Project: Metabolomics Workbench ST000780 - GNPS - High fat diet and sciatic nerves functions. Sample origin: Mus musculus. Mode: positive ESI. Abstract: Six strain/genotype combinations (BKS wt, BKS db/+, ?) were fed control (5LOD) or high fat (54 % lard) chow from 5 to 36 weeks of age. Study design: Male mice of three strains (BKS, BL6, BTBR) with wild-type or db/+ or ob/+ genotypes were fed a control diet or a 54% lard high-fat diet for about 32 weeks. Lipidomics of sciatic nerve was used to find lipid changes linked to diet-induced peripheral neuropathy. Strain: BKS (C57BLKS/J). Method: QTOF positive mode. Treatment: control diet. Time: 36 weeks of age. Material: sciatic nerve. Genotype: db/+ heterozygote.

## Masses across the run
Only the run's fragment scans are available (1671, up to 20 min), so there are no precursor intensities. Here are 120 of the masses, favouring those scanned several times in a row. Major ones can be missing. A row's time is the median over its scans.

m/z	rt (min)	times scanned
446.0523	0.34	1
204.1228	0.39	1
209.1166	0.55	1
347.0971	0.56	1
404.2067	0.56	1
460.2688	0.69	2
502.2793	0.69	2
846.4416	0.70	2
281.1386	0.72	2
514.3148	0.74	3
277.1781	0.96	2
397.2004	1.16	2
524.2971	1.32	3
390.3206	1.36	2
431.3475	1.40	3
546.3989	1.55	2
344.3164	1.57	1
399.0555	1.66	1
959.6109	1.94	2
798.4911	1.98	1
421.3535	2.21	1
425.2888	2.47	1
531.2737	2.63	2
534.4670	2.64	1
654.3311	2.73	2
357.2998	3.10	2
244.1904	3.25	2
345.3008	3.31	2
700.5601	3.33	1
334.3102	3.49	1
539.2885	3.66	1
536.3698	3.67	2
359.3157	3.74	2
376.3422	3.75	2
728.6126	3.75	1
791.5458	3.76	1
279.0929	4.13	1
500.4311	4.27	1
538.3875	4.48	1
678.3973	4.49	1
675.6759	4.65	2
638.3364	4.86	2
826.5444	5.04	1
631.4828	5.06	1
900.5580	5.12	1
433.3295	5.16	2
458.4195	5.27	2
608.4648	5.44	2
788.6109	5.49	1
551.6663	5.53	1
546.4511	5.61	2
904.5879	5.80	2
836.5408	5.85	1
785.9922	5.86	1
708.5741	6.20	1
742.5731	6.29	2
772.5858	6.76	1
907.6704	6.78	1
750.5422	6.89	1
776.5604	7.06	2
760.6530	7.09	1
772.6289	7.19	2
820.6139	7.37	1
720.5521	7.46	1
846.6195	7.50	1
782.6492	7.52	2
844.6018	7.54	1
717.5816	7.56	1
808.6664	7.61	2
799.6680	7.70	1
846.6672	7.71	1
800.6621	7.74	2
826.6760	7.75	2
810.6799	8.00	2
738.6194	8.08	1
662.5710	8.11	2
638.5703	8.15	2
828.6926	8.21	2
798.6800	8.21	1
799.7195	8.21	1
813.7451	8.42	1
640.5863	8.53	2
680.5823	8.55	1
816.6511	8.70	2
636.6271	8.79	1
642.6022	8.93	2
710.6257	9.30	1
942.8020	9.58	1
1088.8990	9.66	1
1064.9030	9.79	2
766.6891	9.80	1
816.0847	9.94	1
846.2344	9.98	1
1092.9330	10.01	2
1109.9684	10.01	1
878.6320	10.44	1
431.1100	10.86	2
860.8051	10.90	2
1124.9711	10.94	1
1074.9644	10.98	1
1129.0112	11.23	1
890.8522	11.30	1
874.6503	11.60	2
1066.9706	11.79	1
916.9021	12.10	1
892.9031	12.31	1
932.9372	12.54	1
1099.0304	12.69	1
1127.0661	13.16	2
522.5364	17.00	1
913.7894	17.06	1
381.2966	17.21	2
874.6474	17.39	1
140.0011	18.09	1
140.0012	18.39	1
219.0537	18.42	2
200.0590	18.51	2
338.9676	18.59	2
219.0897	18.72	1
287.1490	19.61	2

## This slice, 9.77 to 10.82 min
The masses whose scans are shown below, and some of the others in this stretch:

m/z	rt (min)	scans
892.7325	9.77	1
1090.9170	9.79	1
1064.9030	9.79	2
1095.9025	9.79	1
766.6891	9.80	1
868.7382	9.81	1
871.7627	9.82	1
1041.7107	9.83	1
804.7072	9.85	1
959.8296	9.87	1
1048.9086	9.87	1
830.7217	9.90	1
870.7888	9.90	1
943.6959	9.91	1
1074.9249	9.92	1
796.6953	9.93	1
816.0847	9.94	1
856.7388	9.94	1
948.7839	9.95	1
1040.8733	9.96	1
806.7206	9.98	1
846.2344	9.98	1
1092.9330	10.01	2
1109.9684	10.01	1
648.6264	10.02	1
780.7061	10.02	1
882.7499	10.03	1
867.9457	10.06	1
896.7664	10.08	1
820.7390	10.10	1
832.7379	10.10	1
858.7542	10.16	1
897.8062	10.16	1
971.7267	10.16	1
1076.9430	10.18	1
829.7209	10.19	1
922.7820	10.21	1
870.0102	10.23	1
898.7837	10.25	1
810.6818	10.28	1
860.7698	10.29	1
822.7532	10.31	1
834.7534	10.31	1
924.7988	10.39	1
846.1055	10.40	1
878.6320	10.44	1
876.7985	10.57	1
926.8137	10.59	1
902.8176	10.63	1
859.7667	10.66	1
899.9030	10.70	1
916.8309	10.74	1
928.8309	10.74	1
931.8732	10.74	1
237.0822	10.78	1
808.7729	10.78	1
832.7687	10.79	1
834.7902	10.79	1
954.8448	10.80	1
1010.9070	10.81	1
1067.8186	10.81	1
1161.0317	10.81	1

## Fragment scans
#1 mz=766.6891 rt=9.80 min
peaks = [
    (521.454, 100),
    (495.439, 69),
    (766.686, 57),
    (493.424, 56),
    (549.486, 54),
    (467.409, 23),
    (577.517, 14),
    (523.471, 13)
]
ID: Level 3: TG 44:1 | C47H88O6 | [M+NH4]+.
Peak assignments: 467.409 C29H55O4+; 493.424 C31H57O4+; 495.439 C31H59O4+; 521.454 C33H61O4+; 523.471 C33H63O4+; 549.486 C35H65O4+; 577.517 C37H69O4+; 766.686 precursor

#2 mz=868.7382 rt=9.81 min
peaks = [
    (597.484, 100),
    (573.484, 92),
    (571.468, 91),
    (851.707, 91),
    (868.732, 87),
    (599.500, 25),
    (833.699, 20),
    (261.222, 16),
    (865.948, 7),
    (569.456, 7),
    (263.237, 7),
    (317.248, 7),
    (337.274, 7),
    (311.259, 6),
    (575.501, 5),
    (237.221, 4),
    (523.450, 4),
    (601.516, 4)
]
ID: Precursor ion composition C55H98NO6+; no structure assigned.
Peak assignments: 237.221 C16H29O+; 261.222 C18H29O+; 263.237 C18H31O+; 311.259 C19H35O3+; 317.248 C21H33O2+; 337.274 C21H37O3+; 523.450 C36H59O2+; 569.456 C37H61O4+; 575.501 C37H67O4+; 601.516 C39H69O4+; 833.699 C55H93O5+ (H2O + NH3 lost); 868.732 precursor

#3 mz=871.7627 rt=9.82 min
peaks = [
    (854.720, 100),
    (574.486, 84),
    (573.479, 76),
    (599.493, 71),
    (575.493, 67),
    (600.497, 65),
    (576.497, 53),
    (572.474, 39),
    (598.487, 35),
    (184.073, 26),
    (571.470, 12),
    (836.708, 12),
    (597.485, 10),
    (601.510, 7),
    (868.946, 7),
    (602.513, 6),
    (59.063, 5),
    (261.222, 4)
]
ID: Tentative composition C55H100NO6+. The selected precursor is its M+1 isotope peak. Estimated probability 0.67.

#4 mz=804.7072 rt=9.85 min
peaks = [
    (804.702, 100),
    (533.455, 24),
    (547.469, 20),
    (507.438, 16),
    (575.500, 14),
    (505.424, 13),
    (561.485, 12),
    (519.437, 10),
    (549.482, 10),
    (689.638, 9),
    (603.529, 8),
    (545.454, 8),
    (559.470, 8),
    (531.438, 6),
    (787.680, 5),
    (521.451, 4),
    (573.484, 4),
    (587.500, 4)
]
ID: The ion is best explained as C50H94NO6+.
Peak assignments: 505.424 C32H57O4+; 531.438 C34H59O4+; 533.455 C34H61O4+; 545.454 C35H61O4+; 559.470 C36H63O4+; 689.638 C44H83NO4+•; 787.680 C50H91O6+ (NH3 lost); 804.702 precursor

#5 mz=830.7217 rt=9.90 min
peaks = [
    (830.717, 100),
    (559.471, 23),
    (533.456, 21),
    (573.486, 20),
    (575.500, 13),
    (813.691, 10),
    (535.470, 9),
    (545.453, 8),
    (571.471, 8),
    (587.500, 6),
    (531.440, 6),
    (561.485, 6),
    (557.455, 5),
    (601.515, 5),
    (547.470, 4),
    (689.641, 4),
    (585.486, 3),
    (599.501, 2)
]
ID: Level 4: C52H96NO6+.
Peak assignments: 531.440 C34H59O4+; 533.456 C34H61O4+; 535.470 C34H63O4+; 547.470 C35H63O4+; 557.455 C36H61O4+; 559.471 C36H63O4+; 571.471 C37H63O4+; 573.486 C37H65O4+; 585.486 C38H65O4+; 599.501 C39H67O4+; 830.717 precursor

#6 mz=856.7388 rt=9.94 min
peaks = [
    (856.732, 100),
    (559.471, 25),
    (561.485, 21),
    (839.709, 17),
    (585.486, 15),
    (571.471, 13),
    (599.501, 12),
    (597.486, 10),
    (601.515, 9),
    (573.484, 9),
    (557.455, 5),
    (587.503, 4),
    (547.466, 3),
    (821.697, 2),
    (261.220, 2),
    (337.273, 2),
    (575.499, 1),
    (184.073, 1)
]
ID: Lipid: TG 51:5 (C54H94O6, [M+NH4]+). Sum composition; the individual chains are not resolved.
Peak assignments: 261.220 C18H29O+; 337.273 C21H37O3+; 557.455 C36H61O4+; 559.471 C36H63O4+; 561.485 C36H65O4+; 571.471 C37H63O4+; 585.486 C38H65O4+; 587.503 C38H67O4+; 597.486 C39H65O4+; 599.501 C39H67O4+; 839.709 C54H95O6+ (NH3 lost); 856.732 precursor

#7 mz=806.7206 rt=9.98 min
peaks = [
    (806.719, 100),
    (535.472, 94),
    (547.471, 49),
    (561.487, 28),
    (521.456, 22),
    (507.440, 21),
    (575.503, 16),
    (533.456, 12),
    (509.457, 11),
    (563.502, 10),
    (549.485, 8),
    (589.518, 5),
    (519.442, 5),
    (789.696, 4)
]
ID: [M+NH4]+ of TG 47:2, C50H92O6 (rule-based lipid annotation).
Peak assignments: 507.440 C32H59O4+; 509.457 C32H61O4+; 519.442 C33H59O4+; 521.456 C33H61O4+; 533.456 C34H61O4+; 535.472 C34H63O4+; 547.471 C35H63O4+; 549.485 C35H65O4+; 561.487 C36H65O4+; 563.502 C36H67O4+; 575.503 C37H67O4+; 589.518 C38H69O4+; 789.696 C50H93O6+ (NH3 lost); 806.719 precursor

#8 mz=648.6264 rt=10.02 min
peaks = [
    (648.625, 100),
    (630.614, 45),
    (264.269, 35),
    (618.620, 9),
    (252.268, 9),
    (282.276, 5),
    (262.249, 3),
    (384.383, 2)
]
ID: Ion formula C42H82NO3+; adduct and structure open. Estimated probability 1.00.
Peak assignments: 252.268 C17H34N+; 264.269 C18H34N+; 384.383 C24H50NO2+; 618.620 C41H80NO2+ (CH2O lost); 648.625 precursor

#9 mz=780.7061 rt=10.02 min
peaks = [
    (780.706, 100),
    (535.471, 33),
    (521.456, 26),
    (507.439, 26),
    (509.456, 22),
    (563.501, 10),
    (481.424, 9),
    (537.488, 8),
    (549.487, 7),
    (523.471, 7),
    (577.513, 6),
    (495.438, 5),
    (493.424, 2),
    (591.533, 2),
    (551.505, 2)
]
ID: triacylglycerol; TG 45:1; C48H90O6; [M+NH4]+. Only the total of carbons and double bonds is known.
Peak assignments: 481.424 C30H57O4+; 493.424 C31H57O4+; 507.439 C32H59O4+; 509.456 C32H61O4+; 521.456 C33H61O4+; 523.471 C33H63O4+; 535.471 C34H63O4+; 537.488 C34H65O4+; 549.487 C35H65O4+; 551.505 C35H67O4+; 563.501 C36H67O4+; 591.533 C38H71O4+; 780.706 precursor

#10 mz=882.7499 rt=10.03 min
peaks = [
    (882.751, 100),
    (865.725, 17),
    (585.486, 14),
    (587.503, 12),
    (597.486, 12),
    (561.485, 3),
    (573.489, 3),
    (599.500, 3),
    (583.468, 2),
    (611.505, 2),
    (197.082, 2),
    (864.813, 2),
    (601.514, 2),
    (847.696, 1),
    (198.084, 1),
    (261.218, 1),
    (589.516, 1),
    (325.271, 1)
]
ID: triacylglycerol; TG 53:6; C56H96O6; [M+NH4]+.
Peak assignments: 197.082 C10H13O4+; 561.485 C36H65O4+; 573.489 C37H65O4+; 585.486 C38H65O4+; 587.503 C38H67O4+; 589.516 C38H69O4+; 597.486 C39H65O4+; 611.505 C40H67O4+; 865.725 C56H97O6+ (NH3 lost); 882.751 precursor

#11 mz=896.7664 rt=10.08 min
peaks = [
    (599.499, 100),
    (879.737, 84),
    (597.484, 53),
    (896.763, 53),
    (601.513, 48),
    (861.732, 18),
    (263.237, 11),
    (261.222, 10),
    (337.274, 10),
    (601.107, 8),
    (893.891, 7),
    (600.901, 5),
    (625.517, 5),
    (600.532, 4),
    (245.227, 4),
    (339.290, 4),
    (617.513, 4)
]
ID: Level 4: C57H102NO6+.
Peak assignments: 245.227 C18H29+; 261.222 C18H29O+; 263.237 C18H31O+; 337.274 C21H37O3+; 339.290 C21H39O3+; 617.513 C39H69O5+; 625.517 C41H69O4+; 861.732 C57H97O5+ (H2O + NH3 lost); 896.763 precursor

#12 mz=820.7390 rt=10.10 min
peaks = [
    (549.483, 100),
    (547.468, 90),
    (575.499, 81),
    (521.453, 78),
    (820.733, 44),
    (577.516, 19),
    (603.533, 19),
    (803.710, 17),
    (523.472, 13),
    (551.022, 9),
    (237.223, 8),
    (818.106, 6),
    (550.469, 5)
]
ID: Level 3: TG 48:2 | C51H94O6 | [M+NH4]+. Sum composition; the individual chains are not resolved.
Peak assignments: 237.223 C16H29O+; 523.472 C33H63O4+; 577.516 C37H69O4+; 603.533 C39H71O4+; 803.710 C51H95O6+ (NH3 lost); 820.733 precursor

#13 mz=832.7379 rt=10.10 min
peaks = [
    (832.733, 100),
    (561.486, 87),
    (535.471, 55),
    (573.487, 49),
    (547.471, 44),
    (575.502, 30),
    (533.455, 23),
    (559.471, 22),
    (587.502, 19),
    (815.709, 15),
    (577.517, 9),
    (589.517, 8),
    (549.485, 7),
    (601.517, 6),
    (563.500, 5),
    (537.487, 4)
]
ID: Level 3: TG 49:3 | C52H94O6 | [M+NH4]+. Sum composition; the individual chains are not resolved.
Peak assignments: 533.455 C34H61O4+; 535.471 C34H63O4+; 537.487 C34H65O4+; 547.471 C35H63O4+; 559.471 C36H63O4+; 561.486 C36H65O4+; 573.487 C37H65O4+; 575.502 C37H67O4+; 577.517 C37H69O4+; 587.502 C38H67O4+; 589.517 C38H69O4+; 601.517 C39H69O4+; 815.709 C52H95O6+ (NH3 lost); 832.733 precursor

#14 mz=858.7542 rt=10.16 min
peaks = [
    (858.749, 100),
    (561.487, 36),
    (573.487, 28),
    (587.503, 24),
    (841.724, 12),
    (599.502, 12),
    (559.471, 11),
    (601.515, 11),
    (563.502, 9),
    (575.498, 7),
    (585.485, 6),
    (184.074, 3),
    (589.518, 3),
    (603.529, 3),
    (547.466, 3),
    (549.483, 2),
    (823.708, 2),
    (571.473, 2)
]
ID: triacylglycerol; TG 51:4; C54H96O6; [M+NH4]+. Sum composition; the individual chains are not resolved.
Peak assignments: 559.471 C36H63O4+; 561.487 C36H65O4+; 563.502 C36H67O4+; 571.473 C37H63O4+; 573.487 C37H65O4+; 587.503 C38H67O4+; 589.518 C38H69O4+; 599.502 C39H67O4+; 858.749 precursor

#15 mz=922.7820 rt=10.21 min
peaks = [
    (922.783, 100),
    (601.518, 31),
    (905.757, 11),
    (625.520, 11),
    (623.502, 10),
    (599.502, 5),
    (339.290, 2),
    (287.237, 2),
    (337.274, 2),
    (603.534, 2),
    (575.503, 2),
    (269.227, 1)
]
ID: [M+NH4]+ of TG 56:7, C59H100O6 (rule-based lipid annotation). Sum composition; the individual chains are not resolved.
Peak assignments: 269.227 C20H29+; 287.237 C20H31O+; 337.274 C21H37O3+; 339.290 C21H39O3+; 575.503 C37H67O4+; 599.502 C39H67O4+; 601.518 C39H69O4+; 603.534 C39H71O4+; 623.502 C41H67O4+; 625.520 C41H69O4+; 905.757 C59H101O6+ (NH3 lost); 922.783 precursor

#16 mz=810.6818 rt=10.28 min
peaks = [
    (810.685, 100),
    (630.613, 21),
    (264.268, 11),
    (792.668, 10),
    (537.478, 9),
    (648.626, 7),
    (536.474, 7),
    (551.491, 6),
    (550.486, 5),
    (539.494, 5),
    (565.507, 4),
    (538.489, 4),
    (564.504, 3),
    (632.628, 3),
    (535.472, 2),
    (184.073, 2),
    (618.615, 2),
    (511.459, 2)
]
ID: HexCer 18:1;O2/24:1, C48H91NO8, [M+H]+; hexosylceramide by its class-specific fragments. Double-bond positions are not determined.
Peak assignments: 264.268 C18H34N+; 535.472 C34H63O4+; 550.486 C34H64NO4+; 630.613 C46H78+•; 632.628 C46H80+•; 648.626 C46H80O+•; 792.668 C48H90NO7+ (H2O lost); 810.685 precursor

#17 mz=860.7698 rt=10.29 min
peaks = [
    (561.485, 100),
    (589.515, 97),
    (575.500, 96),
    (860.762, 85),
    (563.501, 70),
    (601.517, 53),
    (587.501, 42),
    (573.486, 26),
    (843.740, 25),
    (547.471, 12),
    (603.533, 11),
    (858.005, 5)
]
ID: Lipid: TG 51:3 (C54H98O6, [M+NH4]+). Sum composition; the individual chains are not resolved.
Peak assignments: 547.471 C35H63O4+; 573.486 C37H65O4+; 587.501 C38H67O4+; 601.517 C39H69O4+; 603.533 C39H71O4+; 843.740 C54H99O6+ (NH3 lost)

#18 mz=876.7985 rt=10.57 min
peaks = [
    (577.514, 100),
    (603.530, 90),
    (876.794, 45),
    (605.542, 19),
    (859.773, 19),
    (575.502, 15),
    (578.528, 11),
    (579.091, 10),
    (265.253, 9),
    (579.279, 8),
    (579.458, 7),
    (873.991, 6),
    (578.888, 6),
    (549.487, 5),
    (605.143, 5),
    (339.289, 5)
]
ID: Tentative composition C55H106NO6+. This spectrum alone may not be enough to confirm it.

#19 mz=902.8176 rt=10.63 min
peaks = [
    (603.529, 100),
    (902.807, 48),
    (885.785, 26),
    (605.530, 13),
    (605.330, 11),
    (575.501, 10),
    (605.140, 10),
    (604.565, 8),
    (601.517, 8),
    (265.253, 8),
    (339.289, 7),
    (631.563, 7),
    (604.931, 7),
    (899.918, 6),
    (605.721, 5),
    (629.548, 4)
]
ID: Ion formula C57H108NO6+; adduct and structure open. This scan alone may not settle the call. Some main peaks are unassigned, so the spectrum may be mixed.

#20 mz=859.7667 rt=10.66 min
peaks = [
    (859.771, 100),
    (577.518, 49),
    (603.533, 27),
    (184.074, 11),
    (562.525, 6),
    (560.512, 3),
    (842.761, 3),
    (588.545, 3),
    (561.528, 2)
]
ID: Tentative composition C55H103O6+. This scan alone may not settle the call. Estimated probability 0.71.
Peak assignments: 561.528 C37H69O3+; 577.518 C37H69O4+; 603.533 C39H71O4+; 859.771 precursor

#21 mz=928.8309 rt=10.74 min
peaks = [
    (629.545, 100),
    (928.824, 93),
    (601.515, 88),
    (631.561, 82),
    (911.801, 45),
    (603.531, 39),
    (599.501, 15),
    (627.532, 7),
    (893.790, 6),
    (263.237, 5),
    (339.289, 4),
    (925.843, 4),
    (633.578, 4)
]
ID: Formula only (level 4): ion C59H110NO6+; adduct uncertain.
Peak assignments: 263.237 C18H31O+; 339.289 C21H39O3+; 599.501 C39H67O4+; 928.824 precursor

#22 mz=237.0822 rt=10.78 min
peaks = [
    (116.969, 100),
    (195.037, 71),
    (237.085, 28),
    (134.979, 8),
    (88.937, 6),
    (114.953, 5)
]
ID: Reads as inorganic or metal-containing ion. Estimated probability 0.93.

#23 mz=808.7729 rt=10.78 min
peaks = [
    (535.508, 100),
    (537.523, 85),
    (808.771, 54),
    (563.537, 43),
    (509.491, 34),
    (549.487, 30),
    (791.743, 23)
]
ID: Ion formula C51H102NO5+; adduct and structure open. Estimated probability 1.00.
Peak assignments: 509.491 C33H65O3+; 535.508 C35H67O3+; 537.523 C35H69O3+; 808.771 precursor

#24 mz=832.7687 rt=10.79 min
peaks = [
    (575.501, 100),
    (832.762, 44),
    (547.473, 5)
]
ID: Ion C53H102NO5+, likely [M+NH4]+ of C53H98O5; structure open. Estimated probability 0.87. Class: Glycerolipids.
Peak assignments: 547.473 C35H63O4+; 575.501 C37H67O4+

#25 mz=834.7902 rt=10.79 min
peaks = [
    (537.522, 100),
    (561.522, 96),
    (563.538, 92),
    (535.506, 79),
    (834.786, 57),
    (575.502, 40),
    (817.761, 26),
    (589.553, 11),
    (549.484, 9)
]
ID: [M+NH4]+ of C53H100O5. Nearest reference: TG O-50:2; the fit is partial.
Peak assignments: 535.506 C35H67O3+; 537.522 C35H69O3+; 561.522 C37H69O3+; 563.538 C37H71O3+; 834.786 precursor

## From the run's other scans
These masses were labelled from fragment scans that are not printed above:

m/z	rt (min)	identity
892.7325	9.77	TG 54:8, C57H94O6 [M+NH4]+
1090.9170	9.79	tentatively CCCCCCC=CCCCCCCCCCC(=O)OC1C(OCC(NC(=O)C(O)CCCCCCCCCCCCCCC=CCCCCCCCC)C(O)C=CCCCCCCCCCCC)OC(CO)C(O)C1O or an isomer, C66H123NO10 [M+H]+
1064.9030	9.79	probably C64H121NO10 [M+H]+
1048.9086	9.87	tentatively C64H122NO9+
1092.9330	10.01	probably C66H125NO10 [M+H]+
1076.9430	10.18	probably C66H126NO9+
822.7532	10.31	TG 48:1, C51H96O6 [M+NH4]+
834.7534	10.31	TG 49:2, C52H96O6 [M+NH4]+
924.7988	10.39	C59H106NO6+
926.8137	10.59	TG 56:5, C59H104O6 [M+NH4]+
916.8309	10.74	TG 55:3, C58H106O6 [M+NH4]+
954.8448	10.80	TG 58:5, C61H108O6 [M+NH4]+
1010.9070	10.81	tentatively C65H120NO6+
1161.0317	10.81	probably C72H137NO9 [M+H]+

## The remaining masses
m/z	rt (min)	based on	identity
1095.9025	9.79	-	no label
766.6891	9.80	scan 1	TG 44:1, C47H88O6 [M+NH4]+
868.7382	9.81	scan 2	C55H98NO6+
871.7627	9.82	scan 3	perhaps an isotope peak of C55H100NO6+
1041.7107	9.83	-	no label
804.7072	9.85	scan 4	C50H94NO6+
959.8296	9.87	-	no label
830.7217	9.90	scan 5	C52H96NO6+
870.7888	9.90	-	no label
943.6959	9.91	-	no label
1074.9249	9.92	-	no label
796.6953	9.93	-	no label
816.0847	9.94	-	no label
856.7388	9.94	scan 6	TG 51:5, C54H94O6 [M+NH4]+
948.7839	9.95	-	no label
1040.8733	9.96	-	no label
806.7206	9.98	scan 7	TG 47:2, C50H92O6 [M+NH4]+
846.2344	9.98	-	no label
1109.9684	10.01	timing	probably [M+NH4]+ of the molecule that gives 1092.9330 (C66H125NO10)
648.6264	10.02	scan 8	C42H82NO3+
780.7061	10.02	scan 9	TG 45:1, C48H90O6 [M+NH4]+
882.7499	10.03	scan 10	TG 53:6, C56H96O6 [M+NH4]+
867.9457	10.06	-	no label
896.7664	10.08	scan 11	C57H102NO6+
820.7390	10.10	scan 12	TG 48:2, C51H94O6 [M+NH4]+
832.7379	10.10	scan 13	TG 49:3, C52H94O6 [M+NH4]+
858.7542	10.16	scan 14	TG 51:4, C54H96O6 [M+NH4]+
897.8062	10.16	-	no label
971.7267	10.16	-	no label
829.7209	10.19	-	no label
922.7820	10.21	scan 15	TG 56:7, C59H100O6 [M+NH4]+
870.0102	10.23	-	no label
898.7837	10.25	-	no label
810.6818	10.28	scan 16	HexCer 18:1;O2/24:1, C48H91NO8 [M+H]+
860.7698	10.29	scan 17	TG 51:3, C54H98O6 [M+NH4]+
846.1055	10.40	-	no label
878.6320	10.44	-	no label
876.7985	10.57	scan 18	tentatively C55H106NO6+
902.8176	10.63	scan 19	probably C57H108NO6+ (the spectrum may be mixed)
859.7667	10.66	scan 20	tentatively C55H103O6+
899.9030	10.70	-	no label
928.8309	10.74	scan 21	C59H110NO6+
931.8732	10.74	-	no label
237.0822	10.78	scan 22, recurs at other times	probably an inorganic or metal-containing ion (perhaps background, or a peak's tail)
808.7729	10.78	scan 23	C51H102NO5+
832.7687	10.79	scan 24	probably C53H98O5 [M+NH4]+
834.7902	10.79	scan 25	tentatively TG O-50:2 or an isomer, C53H100O5 [M+NH4]+
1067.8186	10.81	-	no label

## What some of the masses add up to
- At 10.01 min, 2 masses probably come from one molecule, C66H125NO10: 1092.9330 [M+H]+ and 1109.9684 [M+NH4]+.